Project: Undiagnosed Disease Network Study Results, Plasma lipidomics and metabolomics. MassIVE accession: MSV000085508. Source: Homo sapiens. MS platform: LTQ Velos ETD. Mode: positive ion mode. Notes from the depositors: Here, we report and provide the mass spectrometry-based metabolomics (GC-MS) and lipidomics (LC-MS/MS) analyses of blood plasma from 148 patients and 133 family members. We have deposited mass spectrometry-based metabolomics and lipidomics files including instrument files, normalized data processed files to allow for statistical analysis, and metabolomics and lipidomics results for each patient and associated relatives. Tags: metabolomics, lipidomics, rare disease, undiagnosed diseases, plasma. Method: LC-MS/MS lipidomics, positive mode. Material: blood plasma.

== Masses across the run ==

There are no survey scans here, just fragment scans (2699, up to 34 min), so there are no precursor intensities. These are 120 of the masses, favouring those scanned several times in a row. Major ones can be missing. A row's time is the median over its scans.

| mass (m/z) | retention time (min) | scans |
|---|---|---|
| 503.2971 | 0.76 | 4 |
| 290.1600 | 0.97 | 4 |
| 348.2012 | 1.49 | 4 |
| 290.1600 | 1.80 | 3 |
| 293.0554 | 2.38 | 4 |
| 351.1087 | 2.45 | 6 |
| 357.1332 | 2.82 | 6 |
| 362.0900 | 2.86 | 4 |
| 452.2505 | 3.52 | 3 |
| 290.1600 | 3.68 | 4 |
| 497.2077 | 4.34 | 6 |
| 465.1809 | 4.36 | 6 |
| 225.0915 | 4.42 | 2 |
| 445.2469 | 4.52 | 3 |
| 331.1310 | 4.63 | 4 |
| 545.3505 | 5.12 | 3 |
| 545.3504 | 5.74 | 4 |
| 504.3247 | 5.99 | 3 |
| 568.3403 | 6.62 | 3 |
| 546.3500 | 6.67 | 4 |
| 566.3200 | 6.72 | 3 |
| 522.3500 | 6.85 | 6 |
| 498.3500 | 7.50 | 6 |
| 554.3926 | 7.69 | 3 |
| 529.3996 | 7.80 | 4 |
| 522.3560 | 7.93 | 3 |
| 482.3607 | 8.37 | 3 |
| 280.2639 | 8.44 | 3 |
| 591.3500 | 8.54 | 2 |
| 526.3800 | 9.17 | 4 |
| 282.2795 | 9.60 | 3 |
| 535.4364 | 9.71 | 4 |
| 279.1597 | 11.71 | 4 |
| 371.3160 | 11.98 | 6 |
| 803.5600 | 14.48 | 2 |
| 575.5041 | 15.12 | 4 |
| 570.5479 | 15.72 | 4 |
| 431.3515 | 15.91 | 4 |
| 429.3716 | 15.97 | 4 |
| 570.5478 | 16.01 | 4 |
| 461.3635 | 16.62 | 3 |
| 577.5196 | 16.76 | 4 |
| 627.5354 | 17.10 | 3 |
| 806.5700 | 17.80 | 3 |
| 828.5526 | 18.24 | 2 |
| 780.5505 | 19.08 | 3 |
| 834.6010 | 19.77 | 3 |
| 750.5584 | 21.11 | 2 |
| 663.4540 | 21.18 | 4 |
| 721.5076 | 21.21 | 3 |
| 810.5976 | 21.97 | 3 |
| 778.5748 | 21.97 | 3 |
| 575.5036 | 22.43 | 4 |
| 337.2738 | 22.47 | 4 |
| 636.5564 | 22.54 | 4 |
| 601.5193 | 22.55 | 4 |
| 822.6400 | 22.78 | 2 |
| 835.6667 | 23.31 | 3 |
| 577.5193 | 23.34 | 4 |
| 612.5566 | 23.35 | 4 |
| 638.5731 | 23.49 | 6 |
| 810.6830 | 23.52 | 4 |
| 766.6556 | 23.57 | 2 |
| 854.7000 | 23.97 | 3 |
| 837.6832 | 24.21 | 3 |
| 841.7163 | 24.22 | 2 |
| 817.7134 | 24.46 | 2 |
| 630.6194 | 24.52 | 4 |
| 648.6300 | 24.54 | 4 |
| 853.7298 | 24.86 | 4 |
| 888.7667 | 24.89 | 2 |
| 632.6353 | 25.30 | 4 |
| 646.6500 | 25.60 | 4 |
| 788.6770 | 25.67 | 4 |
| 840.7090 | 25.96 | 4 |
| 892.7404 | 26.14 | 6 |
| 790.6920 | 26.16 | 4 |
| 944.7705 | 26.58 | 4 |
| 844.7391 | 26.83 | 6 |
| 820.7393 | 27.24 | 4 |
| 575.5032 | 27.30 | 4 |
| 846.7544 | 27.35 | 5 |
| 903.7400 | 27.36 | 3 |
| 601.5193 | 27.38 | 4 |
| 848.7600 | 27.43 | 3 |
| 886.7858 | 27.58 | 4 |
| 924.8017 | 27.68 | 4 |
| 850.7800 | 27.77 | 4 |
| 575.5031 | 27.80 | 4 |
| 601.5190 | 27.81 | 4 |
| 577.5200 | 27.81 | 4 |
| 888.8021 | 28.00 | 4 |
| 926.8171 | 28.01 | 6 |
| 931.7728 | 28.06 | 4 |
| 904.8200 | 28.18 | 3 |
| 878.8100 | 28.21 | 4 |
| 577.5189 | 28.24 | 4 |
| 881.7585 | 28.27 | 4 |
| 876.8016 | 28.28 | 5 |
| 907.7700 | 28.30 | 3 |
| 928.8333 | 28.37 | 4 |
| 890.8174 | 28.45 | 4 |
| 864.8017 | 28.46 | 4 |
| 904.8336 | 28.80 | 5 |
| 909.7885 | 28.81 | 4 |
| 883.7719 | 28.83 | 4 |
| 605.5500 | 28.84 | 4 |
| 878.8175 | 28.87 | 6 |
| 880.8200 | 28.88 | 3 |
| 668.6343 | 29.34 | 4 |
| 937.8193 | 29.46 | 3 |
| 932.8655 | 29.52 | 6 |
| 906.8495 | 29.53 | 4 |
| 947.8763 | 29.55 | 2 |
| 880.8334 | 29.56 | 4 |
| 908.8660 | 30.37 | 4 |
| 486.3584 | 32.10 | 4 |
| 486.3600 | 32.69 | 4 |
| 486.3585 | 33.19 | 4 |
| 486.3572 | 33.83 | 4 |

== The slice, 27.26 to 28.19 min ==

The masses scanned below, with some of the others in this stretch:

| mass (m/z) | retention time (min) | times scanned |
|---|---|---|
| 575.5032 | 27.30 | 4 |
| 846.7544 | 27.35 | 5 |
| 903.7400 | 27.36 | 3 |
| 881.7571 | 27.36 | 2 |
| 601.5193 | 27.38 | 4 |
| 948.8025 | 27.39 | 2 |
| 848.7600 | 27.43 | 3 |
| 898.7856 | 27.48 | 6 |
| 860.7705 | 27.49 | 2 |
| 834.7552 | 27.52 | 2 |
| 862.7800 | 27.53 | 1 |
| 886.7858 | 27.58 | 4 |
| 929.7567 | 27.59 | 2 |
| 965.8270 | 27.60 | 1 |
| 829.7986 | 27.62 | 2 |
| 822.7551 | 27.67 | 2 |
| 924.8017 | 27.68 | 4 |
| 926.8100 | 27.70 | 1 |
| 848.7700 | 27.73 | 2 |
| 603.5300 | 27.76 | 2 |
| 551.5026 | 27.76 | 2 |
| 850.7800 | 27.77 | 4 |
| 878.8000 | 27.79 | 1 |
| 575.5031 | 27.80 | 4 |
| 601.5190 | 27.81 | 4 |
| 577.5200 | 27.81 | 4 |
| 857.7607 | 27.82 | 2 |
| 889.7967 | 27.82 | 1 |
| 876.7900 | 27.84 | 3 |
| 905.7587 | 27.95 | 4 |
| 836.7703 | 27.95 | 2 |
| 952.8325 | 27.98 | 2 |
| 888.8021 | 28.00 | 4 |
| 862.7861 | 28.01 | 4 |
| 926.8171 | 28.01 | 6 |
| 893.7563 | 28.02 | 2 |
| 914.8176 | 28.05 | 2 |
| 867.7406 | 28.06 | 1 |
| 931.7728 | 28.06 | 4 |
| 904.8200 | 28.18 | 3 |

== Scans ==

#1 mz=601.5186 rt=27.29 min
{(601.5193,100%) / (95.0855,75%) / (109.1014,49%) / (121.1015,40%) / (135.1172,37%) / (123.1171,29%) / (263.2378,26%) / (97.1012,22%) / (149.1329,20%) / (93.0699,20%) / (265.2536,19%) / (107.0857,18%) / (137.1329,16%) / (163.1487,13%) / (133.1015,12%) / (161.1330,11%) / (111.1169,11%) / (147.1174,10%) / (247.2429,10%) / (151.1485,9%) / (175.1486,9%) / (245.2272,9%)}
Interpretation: C39H69O4+; most likely C39H70O5 as [M+H-H2O]+. No structure assigned.
Peak formulas, by exact mass:
93.0699 C7H9+
95.0855 C7H11+
97.1012 C7H13+
107.0857 C8H11+
109.1014 C8H13+
111.1169 C8H15+
121.1015 C9H13+
123.1171 C9H15+
133.1015 C10H13+
135.1172 C10H15+
137.1329 C10H17+
147.1174 C11H15+
149.1329 C11H17+
151.1485 C11H19+
161.1330 C12H17+
163.1487 C12H19+
175.1486 C13H19+
245.2272 C18H29+
247.2429 C18H31+
263.2378 C18H31O+
265.2536 C18H33O+
601.5193 C39H69O4+ (precursor)

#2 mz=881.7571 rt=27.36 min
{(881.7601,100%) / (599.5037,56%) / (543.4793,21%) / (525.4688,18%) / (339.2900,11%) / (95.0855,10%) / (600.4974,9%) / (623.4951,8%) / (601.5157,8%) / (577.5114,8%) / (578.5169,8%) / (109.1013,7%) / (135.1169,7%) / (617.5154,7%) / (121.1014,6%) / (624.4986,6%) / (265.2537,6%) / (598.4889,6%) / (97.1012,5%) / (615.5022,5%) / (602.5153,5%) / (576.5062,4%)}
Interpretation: C57H101O6+; most likely C57H100O6 as [M+H]+. No structure assigned. Likely class: Glycerolipids.
Peak formulas, by exact mass:
95.0855 C7H11+
97.1012 C7H13+
109.1013 C8H13+
121.1014 C9H13+
135.1169 C10H15+
265.2537 C18H33O+
339.2900 C21H39O3+
525.4688 C36H61O2+
543.4793 C36H63O3+
599.5037 C39H67O4+
615.5022 C39H67O5+
617.5154 C39H69O5+
881.7601 C57H101O6+ (precursor)

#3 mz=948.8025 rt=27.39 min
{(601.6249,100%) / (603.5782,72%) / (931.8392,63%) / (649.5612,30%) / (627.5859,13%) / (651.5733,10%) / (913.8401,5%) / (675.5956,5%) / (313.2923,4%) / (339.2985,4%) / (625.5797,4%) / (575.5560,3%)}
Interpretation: Tentative composition C61H106NO6+.

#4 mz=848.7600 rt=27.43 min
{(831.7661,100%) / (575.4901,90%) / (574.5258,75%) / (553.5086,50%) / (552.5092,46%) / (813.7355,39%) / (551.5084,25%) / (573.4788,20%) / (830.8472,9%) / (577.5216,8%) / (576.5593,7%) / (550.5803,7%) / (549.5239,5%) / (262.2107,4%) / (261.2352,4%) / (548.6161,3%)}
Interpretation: Ion formula C53H100NO6+; adduct and structure open. The selected precursor is its M+2 isotope peak.

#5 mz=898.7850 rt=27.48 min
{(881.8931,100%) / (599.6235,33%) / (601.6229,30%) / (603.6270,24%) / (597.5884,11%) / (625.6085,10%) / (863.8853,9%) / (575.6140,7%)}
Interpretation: Tentative composition C57H104NO6+. A better scan would help confirm this.

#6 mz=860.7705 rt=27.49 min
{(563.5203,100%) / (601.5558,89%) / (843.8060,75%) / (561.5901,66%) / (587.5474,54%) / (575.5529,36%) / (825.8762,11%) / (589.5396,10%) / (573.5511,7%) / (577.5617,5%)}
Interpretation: Tentative composition C54H102NO6+.

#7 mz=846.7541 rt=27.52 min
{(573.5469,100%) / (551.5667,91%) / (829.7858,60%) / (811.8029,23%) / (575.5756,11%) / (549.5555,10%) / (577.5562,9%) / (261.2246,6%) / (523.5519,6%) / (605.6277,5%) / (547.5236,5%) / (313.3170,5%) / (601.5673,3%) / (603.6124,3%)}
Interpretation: Ion formula C53H100NO6+; adduct and structure open. Likely class: Glycerolipids. A better scan would help confirm this.
Peak formulas, by exact mass:
573.5469 C35H73O5+
575.5756 C39H75O2+
577.5562 C38H73O3+

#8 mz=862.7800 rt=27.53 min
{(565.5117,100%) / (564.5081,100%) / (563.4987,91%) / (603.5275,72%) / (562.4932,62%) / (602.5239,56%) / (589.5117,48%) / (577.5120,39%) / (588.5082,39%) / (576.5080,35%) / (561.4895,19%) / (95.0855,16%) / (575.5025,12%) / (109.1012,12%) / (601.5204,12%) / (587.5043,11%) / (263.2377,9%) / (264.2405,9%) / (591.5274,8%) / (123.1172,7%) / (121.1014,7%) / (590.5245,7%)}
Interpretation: Tentative composition C54H102NO6+. The selected precursor is its M+2 isotope peak.

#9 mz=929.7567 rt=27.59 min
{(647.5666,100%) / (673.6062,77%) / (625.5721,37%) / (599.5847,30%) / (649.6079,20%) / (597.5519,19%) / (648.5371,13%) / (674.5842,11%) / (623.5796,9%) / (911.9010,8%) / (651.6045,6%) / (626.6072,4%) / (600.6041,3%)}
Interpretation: Ion formula C59H102NaO6+; adduct and structure open. A better scan would help confirm this.

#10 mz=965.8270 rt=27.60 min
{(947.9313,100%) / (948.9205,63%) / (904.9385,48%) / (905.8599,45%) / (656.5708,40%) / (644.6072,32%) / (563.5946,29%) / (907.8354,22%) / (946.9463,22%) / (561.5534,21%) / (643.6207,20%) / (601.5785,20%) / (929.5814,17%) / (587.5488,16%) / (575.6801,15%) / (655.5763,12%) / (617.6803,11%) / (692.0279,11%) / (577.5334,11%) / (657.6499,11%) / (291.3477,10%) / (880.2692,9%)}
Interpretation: Tentative composition C61H109N2O6+. Another ion of the same compound would help confirm this.

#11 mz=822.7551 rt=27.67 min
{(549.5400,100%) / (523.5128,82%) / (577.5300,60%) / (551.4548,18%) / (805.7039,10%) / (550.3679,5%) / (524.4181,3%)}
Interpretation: Tentative composition C51H100NO6+. A better scan would help confirm this.

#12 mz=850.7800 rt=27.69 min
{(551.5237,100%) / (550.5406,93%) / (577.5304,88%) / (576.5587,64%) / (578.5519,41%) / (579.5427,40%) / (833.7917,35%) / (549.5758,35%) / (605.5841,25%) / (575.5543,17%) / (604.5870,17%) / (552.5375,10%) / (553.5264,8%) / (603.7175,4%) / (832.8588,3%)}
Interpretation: Tentative composition C53H102NO6+. The selected precursor is its M+2 isotope peak.

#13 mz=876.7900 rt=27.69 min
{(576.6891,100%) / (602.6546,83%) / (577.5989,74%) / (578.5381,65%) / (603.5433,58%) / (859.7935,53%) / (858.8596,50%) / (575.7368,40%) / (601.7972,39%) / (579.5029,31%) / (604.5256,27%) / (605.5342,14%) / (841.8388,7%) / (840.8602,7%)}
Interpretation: Tentative composition C55H104NO6+. The selected precursor is its M+2 isotope peak.

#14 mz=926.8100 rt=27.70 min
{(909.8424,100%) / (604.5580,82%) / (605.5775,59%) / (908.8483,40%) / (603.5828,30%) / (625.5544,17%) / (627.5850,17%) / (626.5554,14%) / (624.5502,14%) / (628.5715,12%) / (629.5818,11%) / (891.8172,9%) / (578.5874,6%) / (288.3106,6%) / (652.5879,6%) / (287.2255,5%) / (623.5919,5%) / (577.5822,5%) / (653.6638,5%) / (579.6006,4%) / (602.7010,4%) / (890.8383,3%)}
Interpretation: Tentative composition C59H106NO6+. The selected precursor is its M+2 isotope peak.

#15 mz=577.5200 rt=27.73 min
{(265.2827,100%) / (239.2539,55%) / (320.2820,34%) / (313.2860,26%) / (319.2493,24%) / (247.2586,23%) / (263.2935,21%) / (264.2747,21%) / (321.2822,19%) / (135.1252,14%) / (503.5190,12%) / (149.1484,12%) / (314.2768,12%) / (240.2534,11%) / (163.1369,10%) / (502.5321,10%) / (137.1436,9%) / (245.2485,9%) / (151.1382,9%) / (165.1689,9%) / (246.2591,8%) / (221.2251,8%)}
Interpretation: Ion formula C37H69O4+; adduct and structure open. A better scan would help confirm this.

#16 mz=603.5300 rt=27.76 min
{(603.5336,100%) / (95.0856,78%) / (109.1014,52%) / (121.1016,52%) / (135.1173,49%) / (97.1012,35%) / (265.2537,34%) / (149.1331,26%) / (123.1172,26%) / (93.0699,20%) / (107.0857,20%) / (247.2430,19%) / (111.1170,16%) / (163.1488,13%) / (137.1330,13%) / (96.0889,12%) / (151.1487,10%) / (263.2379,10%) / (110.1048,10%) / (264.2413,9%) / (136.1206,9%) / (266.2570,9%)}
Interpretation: Formula candidates: C34H71N2O6+, score 0.52. Under C34H71N2O6+: peaks explained: 265.2537 C18H33O+, 263.2379 C18H31O+, 247.2430 C18H31+, 163.1488 C12H19+, 151.1487 C11H19+, 149.1331 C11H17+, 137.1330 C10H17+, 135.1173 C10H15+, 123.1172 C9H15+, 121.1016 C9H13+, 111.1170 C8H15+, 109.1014 C8H13+, 107.0857 C8H11+, 97.1012 C7H13+, 95.0856 C7H11+, 93.0699 C7H9+. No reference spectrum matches.

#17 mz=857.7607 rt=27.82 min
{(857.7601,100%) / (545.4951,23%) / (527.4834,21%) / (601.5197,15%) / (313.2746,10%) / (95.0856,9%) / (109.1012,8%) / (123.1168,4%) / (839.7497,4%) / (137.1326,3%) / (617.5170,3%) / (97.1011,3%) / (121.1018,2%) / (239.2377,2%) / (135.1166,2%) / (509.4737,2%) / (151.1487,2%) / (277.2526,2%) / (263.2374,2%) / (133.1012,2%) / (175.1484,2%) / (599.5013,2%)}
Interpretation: C55H101O6+; most likely C55H100O6 as [M+H]+. No structure assigned.
Peak formulas, by exact mass:
95.0856 C7H11+
97.1011 C7H13+
109.1012 C8H13+
121.1018 C9H13+
123.1168 C9H15+
133.1012 C10H13+
135.1166 C10H15+
137.1326 C10H17+
151.1487 C11H19+
175.1484 C13H19+
239.2377 C16H31O+
263.2374 C18H31O+
277.2526 C19H33O+
313.2746 C19H37O3+
509.4737 C36H61O+
527.4834 C36H63O2+
545.4951 C36H65O3+
601.5197 C39H69O4+
617.5170 C39H69O5+
839.7497 C55H99O5+ (H2O lost)
857.7601 C55H101O6+ (precursor)

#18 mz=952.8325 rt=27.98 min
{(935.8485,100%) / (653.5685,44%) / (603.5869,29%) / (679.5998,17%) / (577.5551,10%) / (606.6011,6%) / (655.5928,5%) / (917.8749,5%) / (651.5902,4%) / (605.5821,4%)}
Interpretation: Ion formula C61H110NO6+; adduct and structure open. A better scan would help confirm this.

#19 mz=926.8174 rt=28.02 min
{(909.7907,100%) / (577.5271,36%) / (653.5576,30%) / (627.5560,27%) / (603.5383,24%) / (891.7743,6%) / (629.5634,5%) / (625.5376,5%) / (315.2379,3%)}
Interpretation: Ion formula C59H108NO6+; adduct and structure open. Likely class: Glycerolipids. A better scan would help confirm this.
Peak formulas, by exact mass:
603.5383 C39H71O4+
627.5560 C38H75O6+
909.7907 C59H105O6+ (NH3 lost)

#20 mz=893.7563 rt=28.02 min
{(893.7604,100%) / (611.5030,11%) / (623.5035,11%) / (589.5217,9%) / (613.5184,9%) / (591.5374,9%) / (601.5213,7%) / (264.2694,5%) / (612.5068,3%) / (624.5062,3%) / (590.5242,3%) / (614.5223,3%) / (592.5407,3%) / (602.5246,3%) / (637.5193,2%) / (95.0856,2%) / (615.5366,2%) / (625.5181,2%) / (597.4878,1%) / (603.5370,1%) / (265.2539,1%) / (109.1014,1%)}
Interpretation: C56H102NaO6+; most likely C56H102O6 as [M+Na]+. No structure assigned. Likely class: Glycerolipids.
Peak formulas, by exact mass:
95.0856 C7H11+
109.1014 C8H13+
265.2539 C18H33O+
589.5217 C38H69O4+
591.5374 C38H71O4+
601.5213 C39H69O4+
603.5370 C39H71O4+
615.5366 C40H71O4+
623.5035 C39H68NaO4+
637.5193 C40H70NaO4+
893.7604 C56H102NaO6+ (precursor)

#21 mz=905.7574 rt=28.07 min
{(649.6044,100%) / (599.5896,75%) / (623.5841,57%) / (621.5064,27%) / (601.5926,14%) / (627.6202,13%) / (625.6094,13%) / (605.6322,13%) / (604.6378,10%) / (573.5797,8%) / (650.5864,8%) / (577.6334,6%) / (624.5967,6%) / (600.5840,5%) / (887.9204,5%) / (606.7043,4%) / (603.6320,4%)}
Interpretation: Ion formula C57H102NaO6+; adduct and structure open. A better scan would help confirm this.

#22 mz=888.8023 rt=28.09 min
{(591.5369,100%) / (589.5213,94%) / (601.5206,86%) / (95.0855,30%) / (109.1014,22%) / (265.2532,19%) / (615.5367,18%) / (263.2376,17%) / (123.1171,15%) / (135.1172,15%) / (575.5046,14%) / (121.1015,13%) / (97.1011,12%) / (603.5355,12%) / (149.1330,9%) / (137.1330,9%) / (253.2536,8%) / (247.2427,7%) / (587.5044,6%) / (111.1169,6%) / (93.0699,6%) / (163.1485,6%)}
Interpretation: Comes out with scan 20, and together they fit one molecule, C56H102O6, as [M+Na]+ there and [M+NH4]+ here. Level 3: TG 53:3 | C56H102O6 | [M+NH4]+.
Peak formulas, by exact mass:
93.0699 C7H9+
95.0855 C7H11+
97.1011 C7H13+
109.1014 C8H13+
111.1169 C8H15+
121.1015 C9H13+
123.1171 C9H15+
135.1172 C10H15+
137.1330 C10H17+
149.1330 C11H17+
163.1485 C12H19+
247.2427 C18H31+
253.2536 C17H33O+
263.2376 C18H31O+
265.2532 C18H33O+
575.5046 C37H67O4+
587.5044 C38H67O4+
589.5213 C38H69O4+
591.5369 C38H71O4+
601.5206 C39H69O4+
603.5355 C39H71O4+
615.5367 C40H71O4+

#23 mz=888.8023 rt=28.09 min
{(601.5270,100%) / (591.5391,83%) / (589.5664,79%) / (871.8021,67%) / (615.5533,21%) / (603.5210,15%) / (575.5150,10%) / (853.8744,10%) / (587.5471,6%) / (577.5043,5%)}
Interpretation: Appears at about the same time as scan 20, and together they fit one molecule, C56H102O6, as [M+Na]+ there and [M+NH4]+ here. The ion is then C56H106NO6+.
Peak formulas, by exact mass:
603.5210 C38H69NO4+•
871.8021 C56H105NO5+•

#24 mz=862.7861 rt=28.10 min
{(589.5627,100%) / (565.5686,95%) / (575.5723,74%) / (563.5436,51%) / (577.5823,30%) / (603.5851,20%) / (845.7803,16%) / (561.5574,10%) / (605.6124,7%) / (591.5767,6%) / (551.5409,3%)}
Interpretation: Ion formula C54H104NO6+; adduct and structure open. A better scan would help confirm this.

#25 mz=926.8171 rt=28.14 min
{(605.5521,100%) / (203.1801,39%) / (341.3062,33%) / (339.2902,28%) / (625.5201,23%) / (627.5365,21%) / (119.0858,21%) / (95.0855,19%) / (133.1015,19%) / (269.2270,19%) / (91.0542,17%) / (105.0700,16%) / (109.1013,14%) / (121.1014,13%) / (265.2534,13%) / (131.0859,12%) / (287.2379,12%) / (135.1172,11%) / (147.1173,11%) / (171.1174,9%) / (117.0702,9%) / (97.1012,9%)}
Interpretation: Lipid: TG 56:5 (C59H104O6, [M+NH4]+). Sum composition; the individual chains are not resolved.
Peak formulas, by exact mass:
91.0542 C7H7+
95.0855 C7H11+
97.1012 C7H13+
105.0700 C8H9+
109.1013 C8H13+
117.0702 C9H9+
119.0858 C9H11+
121.1014 C9H13+
131.0859 C10H11+
133.1015 C10H13+
135.1172 C10H15+
147.1173 C11H15+
171.1174 C13H15+
203.1801 C15H23+
265.2534 C18H33O+
269.2270 C20H29+
287.2379 C20H31O+
339.2902 C21H39O3+
341.3062 C21H41O3+
605.5521 C39H73O4+
625.5201 C41H69O4+
627.5365 C41H71O4+

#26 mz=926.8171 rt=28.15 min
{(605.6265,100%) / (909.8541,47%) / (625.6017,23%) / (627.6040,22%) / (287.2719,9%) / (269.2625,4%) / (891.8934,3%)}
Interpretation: Tentative composition C59H108NO6+. A better scan would help confirm this.
Peak formulas, by exact mass:
605.6265 C41H81O2+

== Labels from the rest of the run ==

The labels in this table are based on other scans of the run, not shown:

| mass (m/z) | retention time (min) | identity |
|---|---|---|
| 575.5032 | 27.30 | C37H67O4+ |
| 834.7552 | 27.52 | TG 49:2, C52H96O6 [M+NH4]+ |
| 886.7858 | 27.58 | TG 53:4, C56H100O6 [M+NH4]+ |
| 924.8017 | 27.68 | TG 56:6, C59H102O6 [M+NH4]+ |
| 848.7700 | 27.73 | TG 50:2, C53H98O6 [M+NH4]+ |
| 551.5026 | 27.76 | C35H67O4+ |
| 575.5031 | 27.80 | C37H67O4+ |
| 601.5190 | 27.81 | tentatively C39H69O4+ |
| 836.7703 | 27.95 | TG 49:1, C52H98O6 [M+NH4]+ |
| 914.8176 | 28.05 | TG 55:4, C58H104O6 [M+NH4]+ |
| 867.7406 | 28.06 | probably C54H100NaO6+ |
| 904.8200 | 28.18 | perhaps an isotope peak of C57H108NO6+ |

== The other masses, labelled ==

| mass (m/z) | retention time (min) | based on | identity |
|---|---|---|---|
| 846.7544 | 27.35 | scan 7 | probably C53H100NO6+ |
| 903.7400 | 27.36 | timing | probably [M+Na]+ of the molecule that gives 881.7571 (C57H100O6) |
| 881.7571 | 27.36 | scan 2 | probably C57H100O6 [M+H]+ |
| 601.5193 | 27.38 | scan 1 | probably C39H70O5 [M+H-H2O]+ |
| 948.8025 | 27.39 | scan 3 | tentatively C61H106NO6+ |
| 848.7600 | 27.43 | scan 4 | perhaps an isotope peak of C53H100NO6+ |
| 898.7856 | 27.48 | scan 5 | tentatively C57H104NO6+ |
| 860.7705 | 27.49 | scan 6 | tentatively C54H102NO6+ |
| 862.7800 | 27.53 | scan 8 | perhaps an isotope peak of C54H102NO6+ |
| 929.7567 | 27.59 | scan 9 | probably C59H102NaO6+ |
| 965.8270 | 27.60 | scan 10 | tentatively C61H109N2O6+ |
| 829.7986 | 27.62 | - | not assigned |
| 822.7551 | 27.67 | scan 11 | tentatively C51H100NO6+ |
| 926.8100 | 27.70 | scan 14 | perhaps an isotope peak of C59H106NO6+ |
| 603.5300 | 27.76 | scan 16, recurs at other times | not assigned (perhaps background, or a peak's tail) |
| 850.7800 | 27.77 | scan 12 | perhaps an isotope peak of C53H102NO6+ |
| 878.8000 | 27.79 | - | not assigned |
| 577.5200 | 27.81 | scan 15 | probably C37H69O4+ |
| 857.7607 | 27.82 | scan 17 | probably C55H100O6 [M+H]+ |
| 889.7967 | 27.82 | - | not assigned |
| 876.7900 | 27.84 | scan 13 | perhaps an isotope peak of C55H104NO6+ |
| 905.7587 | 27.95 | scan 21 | probably C57H102NaO6+ |
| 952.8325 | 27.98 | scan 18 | probably C61H110NO6+ |
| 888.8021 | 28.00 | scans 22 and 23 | TG 53:3, C56H102O6 [M+NH4]+ |
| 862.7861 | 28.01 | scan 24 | probably C54H104NO6+ |
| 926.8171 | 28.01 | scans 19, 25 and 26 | TG 56:5, C59H104O6 [M+NH4]+ |
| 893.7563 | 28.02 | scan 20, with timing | probably [M+Na]+ of the molecule that gives 888.8021 (TG 53:3) |
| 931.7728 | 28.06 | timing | probably [M+Na]+ of the molecule that gives 926.8171 (TG 56:5) |

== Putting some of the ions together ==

- At 27.36 min, 2 masses probably come from one molecule, C57H100O6: 881.7571 [M+H]+ and 903.7400 [M+Na]+.
- At 28.00 min, 2 masses probably come from one molecule, TG 53:3 (C56H102O6): 888.8021 [M+NH4]+ and 893.7563 [M+Na]+.
- At 28.01 min, 2 masses probably come from one molecule, TG 56:5 (C59H104O6): 926.8171 [M+NH4]+ and 931.7728 [M+Na]+.